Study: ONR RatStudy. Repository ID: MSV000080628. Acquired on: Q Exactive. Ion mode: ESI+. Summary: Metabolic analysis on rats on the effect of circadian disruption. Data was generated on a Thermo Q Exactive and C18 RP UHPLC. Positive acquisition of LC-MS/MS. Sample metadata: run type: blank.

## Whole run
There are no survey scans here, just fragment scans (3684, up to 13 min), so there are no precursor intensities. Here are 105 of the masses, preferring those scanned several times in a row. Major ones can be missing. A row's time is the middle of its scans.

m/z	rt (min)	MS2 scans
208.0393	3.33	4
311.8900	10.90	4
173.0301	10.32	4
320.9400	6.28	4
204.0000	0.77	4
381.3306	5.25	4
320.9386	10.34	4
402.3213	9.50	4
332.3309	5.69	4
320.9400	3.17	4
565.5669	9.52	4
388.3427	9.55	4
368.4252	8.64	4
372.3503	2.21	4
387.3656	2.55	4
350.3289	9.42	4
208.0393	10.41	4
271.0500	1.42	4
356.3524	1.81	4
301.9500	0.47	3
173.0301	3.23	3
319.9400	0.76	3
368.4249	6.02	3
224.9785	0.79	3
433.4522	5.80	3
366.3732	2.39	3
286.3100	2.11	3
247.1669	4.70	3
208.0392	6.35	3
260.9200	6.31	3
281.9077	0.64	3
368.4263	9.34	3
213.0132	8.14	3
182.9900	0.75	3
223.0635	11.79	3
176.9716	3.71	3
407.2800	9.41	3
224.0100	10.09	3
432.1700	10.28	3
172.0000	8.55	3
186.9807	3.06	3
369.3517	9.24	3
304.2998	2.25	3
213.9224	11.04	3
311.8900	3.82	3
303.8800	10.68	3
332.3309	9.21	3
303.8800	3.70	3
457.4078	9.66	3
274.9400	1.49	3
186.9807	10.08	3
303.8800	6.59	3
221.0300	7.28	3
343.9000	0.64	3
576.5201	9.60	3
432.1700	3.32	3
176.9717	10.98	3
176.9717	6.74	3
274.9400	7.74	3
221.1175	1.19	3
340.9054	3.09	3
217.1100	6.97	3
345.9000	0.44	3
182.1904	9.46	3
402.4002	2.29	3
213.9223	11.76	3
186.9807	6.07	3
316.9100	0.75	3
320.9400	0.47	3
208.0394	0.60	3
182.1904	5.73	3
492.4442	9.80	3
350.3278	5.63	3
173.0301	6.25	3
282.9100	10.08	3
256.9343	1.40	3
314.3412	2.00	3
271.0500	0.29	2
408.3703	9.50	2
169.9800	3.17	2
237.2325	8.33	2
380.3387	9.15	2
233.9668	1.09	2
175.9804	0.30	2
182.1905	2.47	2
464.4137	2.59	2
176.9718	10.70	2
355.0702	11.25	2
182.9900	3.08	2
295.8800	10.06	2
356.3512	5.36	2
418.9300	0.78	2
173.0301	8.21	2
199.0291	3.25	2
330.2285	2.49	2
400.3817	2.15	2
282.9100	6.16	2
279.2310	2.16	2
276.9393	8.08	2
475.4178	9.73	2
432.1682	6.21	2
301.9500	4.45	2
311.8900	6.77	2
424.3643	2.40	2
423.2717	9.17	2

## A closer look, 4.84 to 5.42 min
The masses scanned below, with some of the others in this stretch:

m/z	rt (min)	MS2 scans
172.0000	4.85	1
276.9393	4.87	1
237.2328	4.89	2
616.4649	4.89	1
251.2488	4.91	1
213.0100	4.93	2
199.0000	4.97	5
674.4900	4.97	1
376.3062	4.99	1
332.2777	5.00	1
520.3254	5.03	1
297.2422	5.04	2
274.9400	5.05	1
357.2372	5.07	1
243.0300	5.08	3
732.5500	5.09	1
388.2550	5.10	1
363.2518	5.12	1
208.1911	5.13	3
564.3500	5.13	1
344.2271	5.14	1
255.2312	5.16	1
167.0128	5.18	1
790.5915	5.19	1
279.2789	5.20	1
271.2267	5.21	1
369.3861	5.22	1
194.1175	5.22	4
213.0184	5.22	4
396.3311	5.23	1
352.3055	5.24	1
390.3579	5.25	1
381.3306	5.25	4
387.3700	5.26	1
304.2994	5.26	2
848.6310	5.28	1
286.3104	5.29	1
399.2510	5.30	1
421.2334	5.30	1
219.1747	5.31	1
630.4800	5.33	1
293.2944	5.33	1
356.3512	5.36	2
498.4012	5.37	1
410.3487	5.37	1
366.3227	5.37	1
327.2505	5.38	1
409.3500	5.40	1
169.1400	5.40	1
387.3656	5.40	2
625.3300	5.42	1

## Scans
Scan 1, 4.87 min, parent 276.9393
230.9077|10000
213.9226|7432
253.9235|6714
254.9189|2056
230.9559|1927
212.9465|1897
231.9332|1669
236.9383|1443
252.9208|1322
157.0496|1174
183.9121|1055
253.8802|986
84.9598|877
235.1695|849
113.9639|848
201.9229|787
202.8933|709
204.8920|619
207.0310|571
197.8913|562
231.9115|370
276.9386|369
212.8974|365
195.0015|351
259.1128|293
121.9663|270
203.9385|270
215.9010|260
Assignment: Likely inorganic or metal-containing ion.

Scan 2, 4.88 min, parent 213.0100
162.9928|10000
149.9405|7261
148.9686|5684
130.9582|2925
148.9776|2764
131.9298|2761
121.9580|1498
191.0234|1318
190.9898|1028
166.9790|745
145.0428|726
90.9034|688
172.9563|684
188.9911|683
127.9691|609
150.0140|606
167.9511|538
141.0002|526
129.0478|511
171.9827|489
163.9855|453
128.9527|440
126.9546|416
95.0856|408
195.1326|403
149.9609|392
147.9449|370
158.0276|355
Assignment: Likely inorganic or metal-containing ion.

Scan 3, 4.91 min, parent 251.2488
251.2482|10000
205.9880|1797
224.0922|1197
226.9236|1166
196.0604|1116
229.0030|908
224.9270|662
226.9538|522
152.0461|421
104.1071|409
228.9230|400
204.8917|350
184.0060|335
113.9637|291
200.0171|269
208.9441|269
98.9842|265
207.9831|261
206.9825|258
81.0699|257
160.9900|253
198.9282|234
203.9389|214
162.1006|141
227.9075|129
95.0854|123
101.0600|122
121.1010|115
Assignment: Unknown.

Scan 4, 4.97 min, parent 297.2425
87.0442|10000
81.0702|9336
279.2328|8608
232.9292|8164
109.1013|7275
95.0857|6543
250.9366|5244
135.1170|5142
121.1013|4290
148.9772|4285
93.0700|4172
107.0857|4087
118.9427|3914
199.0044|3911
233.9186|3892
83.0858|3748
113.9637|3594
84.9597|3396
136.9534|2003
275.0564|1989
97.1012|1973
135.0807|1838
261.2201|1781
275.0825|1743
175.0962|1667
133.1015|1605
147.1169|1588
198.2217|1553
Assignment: Composition C18H33O3+; not identified further.
Peak assignments:
  279.2328 C18H31O2+ loss of H2O
  261.2201 C18H29O+ loss of 2 H2O
  147.1169 C11H15+
  135.1170 C10H15+
  135.0807 C9H11O+
  133.1015 C10H13+
  121.1013 C9H13+
  109.1013 C8H13+
  107.0857 C8H11+
  97.1012 C7H13+
  95.0857 C7H11+
  93.0700 C7H9+
  87.0442 C4H7O2+
  83.0858 C6H11+
  81.0702 C6H9+

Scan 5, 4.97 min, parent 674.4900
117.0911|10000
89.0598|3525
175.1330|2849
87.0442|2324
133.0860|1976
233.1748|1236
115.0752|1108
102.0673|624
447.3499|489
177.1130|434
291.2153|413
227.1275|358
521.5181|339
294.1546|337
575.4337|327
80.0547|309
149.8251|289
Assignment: No confident match or formula.

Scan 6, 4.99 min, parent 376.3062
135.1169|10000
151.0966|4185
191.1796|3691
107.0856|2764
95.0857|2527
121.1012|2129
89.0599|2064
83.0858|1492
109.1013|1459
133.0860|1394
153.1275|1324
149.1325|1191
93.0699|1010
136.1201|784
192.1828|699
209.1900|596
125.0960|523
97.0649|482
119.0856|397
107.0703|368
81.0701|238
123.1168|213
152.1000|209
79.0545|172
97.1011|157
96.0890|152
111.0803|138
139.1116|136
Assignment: Ion C20H42NO5+, likely [M+NH4]+ of C20H38O5; structure open.
Peak assignments:
  191.1796 C14H23+
  153.1275 C10H17O+
  151.0966 C6H15O4+
  149.1325 C11H17+
  135.1169 C10H15+
  125.0960 C8H13O+
  121.1012 C9H13+
  109.1013 C8H13+
  107.0856 C8H11+
  97.0649 C6H9O+
  95.0857 C7H11+
  93.0699 C7H9+
  83.0858 C6H11+

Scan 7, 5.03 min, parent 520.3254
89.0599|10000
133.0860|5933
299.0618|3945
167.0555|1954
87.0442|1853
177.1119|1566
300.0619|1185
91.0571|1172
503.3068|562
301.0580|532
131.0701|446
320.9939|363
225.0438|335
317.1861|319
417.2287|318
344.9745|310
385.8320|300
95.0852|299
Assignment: Unassigned.

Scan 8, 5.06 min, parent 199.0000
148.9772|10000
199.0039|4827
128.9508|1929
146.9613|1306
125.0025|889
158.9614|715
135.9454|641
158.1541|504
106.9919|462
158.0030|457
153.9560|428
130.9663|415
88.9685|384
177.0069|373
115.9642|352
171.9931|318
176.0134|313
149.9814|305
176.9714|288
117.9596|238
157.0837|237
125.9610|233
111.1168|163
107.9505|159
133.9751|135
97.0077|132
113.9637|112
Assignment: Likely inorganic or metal-containing ion.

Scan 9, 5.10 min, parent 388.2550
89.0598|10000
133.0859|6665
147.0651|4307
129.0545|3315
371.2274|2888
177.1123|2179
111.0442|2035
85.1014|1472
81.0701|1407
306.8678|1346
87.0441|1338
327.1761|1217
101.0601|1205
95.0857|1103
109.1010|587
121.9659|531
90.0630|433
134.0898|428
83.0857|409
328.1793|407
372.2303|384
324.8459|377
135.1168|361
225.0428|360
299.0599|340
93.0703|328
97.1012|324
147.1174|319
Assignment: [M+NH4]+ of C16H34O9; probably Octaethylene glycol, OCCOCCOCCOCCOCCOCCOCCOCCO or a near isomer. Likely class: Organooxygen compounds.
Peak assignments:
  371.2274 C16H35O9+ loss of NH3
  177.1123 C8H17O4+
  147.0651 C6H11O4+
  133.0859 C6H13O3+
  129.0545 C6H9O3+
  111.0442 C6H7O2+
  109.1010 C8H13+
  101.0601 C5H9O2+
  95.0857 C7H11+
  89.0598 C4H9O2+
  87.0441 C4H7O2+
  85.1014 C6H13+
  83.0857 C6H11+
  81.0701 C6H9+
Structure candidates for C16H34O9 [M+NH4]+, most likely first:
  Octaethylene glycol, OCCOCCOCCOCCOCCOCCOCCOCCO: 21%
  not listed: 79%

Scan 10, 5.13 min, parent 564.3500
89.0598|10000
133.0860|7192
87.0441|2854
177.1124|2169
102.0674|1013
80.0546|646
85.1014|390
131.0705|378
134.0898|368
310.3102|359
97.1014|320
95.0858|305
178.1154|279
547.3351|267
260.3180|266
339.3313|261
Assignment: No annotation.

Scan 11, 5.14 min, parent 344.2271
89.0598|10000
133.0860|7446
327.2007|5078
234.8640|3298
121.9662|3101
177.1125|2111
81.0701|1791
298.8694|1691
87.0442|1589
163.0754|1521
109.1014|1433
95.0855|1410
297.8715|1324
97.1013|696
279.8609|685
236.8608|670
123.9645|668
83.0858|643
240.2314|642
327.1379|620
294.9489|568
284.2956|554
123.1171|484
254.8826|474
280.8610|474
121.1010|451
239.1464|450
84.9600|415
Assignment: [M+NH4]+ of C14H30O8, probably heptaethylene glycol, OCCOCCOCCOCCOCCOCCOCCO.
Peak assignments:
  327.2007 C14H31O8+ loss of NH3
  177.1125 C8H17O4+
  163.0754 C10H11O2+
  133.0860 C6H13O3+
  123.1171 C9H15+
  121.1010 C9H13+
  109.1014 C8H13+
  97.1013 C7H13+
  95.0855 C7H11+
  89.0598 C4H9O2+
  87.0442 C4H7O2+
  83.0858 C6H11+
  81.0701 C6H9+
Structure candidates for C14H30O8 [M+NH4]+, most likely first:
  heptaethylene glycol, OCCOCCOCCOCCOCCOCCOCCO: 82%
  not listed: 18%

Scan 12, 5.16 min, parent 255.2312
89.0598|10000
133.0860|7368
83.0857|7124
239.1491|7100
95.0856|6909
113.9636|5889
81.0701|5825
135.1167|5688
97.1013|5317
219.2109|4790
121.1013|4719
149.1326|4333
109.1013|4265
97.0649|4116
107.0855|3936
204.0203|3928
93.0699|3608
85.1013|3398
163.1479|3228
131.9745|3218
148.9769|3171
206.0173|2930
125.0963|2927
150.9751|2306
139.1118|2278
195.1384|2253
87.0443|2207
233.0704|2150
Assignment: Composition C16H31O2+; not identified further.
Peak assignments:
  219.2109 C16H27+ loss of 2 H2O
  139.1118 C9H15O+
  135.1167 C10H15+
  125.0963 C8H13O+
  121.1013 C9H13+
  109.1013 C8H13+
  107.0855 C8H11+
  97.1013 C7H13+
  97.0649 C6H9O+
  95.0856 C7H11+
  93.0699 C7H9+
  87.0443 C4H7O2+
  85.1013 C6H13+
  83.0857 C6H11+
  81.0701 C6H9+

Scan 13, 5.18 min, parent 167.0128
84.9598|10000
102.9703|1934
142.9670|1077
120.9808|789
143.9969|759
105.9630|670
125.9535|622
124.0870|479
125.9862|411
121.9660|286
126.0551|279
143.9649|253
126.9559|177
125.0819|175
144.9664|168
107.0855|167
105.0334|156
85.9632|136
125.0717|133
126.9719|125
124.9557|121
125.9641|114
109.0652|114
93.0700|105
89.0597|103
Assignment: Likely inorganic or metal-containing ion.

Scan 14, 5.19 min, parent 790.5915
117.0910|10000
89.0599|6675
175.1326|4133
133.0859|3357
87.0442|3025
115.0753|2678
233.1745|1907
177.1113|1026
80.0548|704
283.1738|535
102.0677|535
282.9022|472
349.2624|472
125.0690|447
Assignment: Ion formula probably C39H84NO14+. A better scan would help confirm this.
Peak assignments:
  283.1738 C12H27O7+
  233.1745 C12H25O4+
  177.1113 C8H17O4+
  175.1326 C9H19O3+
  133.0859 C6H13O3+
  117.0910 C6H13O2+
  115.0753 C6H11O2+
  89.0599 C4H9O2+
  87.0442 C4H7O2+
Structure candidates for C39H80O14 [M+NH4]+, most likely first:
  CC(O)COC(C)COC(C)COC(C)COC(C)COC(C)COC(C)COC(C)COC(C)COC(C)COC(C)COC(C)COC(C)CO: 31%
  not listed: 69%

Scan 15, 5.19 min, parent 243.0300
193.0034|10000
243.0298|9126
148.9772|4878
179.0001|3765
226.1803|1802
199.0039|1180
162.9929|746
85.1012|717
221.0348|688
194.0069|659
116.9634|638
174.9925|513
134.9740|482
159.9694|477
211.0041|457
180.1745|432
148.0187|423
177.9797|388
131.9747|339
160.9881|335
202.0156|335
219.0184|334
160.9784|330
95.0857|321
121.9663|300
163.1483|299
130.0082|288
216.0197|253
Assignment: Likely metal adduct ion.

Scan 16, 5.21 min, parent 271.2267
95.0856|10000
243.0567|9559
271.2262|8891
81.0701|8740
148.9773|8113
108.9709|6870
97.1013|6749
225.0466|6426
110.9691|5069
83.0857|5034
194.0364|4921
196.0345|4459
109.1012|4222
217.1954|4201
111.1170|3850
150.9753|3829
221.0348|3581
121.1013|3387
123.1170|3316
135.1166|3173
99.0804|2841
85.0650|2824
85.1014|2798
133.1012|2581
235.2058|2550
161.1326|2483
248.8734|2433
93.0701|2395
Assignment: Ion formula probably C16H31O3+.
Peak assignments:
  271.2262 C16H31O3+ precursor
  235.2058 C16H27O+ loss of 2 H2O
  217.1954 C16H25+ loss of 3 H2O
  135.1166 C10H15+
  133.1012 C10H13+
  123.1170 C9H15+
  121.1013 C9H13+
  111.1170 C8H15+
  109.1012 C8H13+
  99.0804 C6H11O+
  97.1013 C7H13+
  95.0856 C7H11+
  93.0701 C7H9+
  85.1014 C6H13+
  85.0650 C5H9O+
  83.0857 C6H11+
  81.0701 C6H9+

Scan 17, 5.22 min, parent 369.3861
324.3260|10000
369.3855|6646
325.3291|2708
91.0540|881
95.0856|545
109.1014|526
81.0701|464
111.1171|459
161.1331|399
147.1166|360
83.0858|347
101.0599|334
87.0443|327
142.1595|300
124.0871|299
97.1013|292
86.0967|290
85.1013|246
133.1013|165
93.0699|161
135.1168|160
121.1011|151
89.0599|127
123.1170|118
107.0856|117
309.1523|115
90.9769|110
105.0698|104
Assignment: Tentatively Stearamidopropyl dimethylamine, CCCCCCCCCCCCCCCCCC(=O)NCCCN(C)C or a related isomer (C23H48N2O, [M+H]+). Likely class: Fatty Acyls.
Peak assignments:
  369.3855 C23H49N2O+ precursor
  324.3260 C21H42NO+ loss of C2H7N
  111.1171 C8H15+
  109.1014 C8H13+
  95.0856 C7H11+
  91.0540 C7H7+
  81.0701 C6H9+
Structure candidates for C23H48N2O [M+H]+, most likely first:
  Stearamidopropyl dimethylamine, CCCCCCCCCCCCCCCCCC(=O)NCCCN(C)C: 44%
  N-[3-(dimethylamino)propyl]-16-methylheptadecanamide, CC(C)CCCCCCCCCCCCCCC(=O)NCCCN(C)C: 3%
  not listed: 53%

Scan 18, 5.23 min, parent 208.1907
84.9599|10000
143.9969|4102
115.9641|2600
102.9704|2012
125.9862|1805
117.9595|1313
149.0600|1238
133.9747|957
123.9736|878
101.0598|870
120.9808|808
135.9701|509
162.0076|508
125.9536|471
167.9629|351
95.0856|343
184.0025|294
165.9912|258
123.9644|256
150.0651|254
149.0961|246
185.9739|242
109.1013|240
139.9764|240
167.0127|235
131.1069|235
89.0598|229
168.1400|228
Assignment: Ion formula probably C10H26NO3+. This spectrum alone may not be enough to confirm it. Much of the strong signal is not assigned to this ion.

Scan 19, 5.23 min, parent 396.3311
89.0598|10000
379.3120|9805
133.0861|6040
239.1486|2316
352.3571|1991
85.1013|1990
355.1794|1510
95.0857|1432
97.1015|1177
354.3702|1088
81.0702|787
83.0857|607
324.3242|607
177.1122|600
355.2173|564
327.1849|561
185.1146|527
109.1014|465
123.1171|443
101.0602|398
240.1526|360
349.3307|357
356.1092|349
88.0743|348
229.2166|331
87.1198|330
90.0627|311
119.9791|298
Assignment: Ion C20H46NO6+, likely [M+NH4]+ of C20H42O6; structure open. Likely class: Organooxygen compounds.
Peak assignments:
  239.1486 C10H23O6+
  177.1122 C8H17O4+
  133.0861 C6H13O3+
  123.1171 C9H15+
  109.1014 C8H13+
  97.1015 C7H13+
  95.0857 C7H11+
  89.0598 C4H9O2+
  85.1013 C6H13+
  83.0857 C6H11+
  81.0702 C6H9+
Structure candidates for C20H42O6 [M+NH4]+, most likely first:
  2-[2-[2-[2-(2-decoxyethoxy)ethoxy]ethoxy]ethoxy]ethanol, CCCCCCCCCCOCCOCCOCCOCCOCCO: 26%
  CCCCCCC(C)CCOCCOCCOCCOCCOCCO: 7%
  CCC(C)CCCCCCOCCOCCOCCOCCOCCO: 6%
  CC(C)CCCC(C)CCOCCOCCOCCOCCOCCO: 5%
  CC(C)CCCCCCCOCCOCCOCCOCCOCCO: 3%
  not listed: 53%

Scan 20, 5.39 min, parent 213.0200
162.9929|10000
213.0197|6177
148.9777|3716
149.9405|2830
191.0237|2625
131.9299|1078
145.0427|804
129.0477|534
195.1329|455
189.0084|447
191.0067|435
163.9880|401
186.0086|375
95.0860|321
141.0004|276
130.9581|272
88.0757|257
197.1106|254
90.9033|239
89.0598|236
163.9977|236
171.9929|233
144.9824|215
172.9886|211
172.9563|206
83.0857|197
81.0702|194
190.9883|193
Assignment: Likely metal adduct ion.

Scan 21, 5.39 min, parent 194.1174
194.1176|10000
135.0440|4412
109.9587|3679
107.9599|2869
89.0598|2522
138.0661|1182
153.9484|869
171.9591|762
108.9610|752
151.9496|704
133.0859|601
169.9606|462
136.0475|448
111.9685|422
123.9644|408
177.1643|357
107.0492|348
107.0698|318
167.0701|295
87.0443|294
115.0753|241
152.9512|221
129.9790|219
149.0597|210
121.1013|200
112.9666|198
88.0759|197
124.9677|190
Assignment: Composition C11H16NO2+; not identified further.

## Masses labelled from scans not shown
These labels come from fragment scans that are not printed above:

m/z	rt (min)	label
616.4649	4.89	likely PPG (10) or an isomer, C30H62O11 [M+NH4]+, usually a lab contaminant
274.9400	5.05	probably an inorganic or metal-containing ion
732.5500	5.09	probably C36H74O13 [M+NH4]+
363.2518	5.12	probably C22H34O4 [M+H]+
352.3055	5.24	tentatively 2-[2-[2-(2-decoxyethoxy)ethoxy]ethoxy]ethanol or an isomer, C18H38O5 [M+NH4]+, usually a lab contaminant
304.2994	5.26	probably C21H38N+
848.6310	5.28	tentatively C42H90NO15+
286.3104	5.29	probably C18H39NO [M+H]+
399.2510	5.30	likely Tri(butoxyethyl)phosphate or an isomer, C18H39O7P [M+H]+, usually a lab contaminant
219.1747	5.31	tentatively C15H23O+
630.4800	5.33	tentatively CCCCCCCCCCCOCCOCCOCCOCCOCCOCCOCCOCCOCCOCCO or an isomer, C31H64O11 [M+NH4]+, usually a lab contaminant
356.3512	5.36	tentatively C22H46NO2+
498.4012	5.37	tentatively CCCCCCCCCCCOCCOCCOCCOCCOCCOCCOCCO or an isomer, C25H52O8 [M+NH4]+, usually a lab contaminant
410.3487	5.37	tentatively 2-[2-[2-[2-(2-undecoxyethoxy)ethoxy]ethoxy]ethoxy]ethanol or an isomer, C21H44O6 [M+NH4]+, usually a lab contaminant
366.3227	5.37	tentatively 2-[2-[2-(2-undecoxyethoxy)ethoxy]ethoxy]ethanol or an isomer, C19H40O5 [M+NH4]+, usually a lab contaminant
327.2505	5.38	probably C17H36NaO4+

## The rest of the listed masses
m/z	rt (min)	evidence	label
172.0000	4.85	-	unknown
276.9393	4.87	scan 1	probably an inorganic or metal-containing ion
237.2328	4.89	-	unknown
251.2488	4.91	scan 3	unknown
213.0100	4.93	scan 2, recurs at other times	probably an inorganic or metal-containing ion (perhaps background, or a peak's tail)
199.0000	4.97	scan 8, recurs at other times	probably an inorganic or metal-containing ion (perhaps background, or a peak's tail)
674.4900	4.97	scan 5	unknown
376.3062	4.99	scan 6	probably C20H38O5 [M+NH4]+
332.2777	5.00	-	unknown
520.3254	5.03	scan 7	unknown
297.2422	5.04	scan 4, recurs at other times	C18H33O3+ (perhaps background, or a peak's tail)
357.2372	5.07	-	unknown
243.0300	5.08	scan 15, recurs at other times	probably a metal adduct ion (perhaps background, or a peak's tail)
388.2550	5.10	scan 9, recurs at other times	likely Octaethylene glycol or an isomer, C16H34O9 [M+NH4]+, usually a lab contaminant (perhaps background, or a peak's tail)
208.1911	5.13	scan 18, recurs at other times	tentatively C10H26NO3+ (the spectrum may be mixed) (perhaps background, or a peak's tail)
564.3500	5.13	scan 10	unknown
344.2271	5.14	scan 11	likely heptaethylene glycol, C14H30O8 [M+NH4]+, usually a lab contaminant
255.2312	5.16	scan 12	C16H31O2+
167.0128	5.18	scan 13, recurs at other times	probably an inorganic or metal-containing ion (perhaps background, or a peak's tail)
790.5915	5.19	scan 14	tentatively C39H84NO14+
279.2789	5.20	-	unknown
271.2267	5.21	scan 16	tentatively C16H31O3+
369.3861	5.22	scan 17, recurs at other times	tentatively Stearamidopropyl dimethylamine or an isomer, C23H48N2O [M+H]+, usually a lab contaminant (perhaps background, or a peak's tail)
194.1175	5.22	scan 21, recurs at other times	probably C11H16NO2+ (perhaps background, or a peak's tail)
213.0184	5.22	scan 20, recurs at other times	probably a metal adduct ion (perhaps background, or a peak's tail)
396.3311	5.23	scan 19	probably C20H42O6 [M+NH4]+
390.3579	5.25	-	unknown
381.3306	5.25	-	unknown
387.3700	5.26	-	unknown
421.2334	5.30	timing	probably [M+Na]+ of the molecule that gives 399.2510 (likely Tri(butoxyethyl)phosphate or an isomer), usually a lab contaminant
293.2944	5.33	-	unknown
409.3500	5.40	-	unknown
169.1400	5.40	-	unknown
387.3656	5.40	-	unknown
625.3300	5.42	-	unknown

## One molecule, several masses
- At 5.30 min, 2 masses probably come from one molecule, likely Tri(butoxyethyl)phosphate or an isomer (C18H39O7P), usually a lab contaminant: 399.2510 [M+H]+ and 421.2334 [M+Na]+.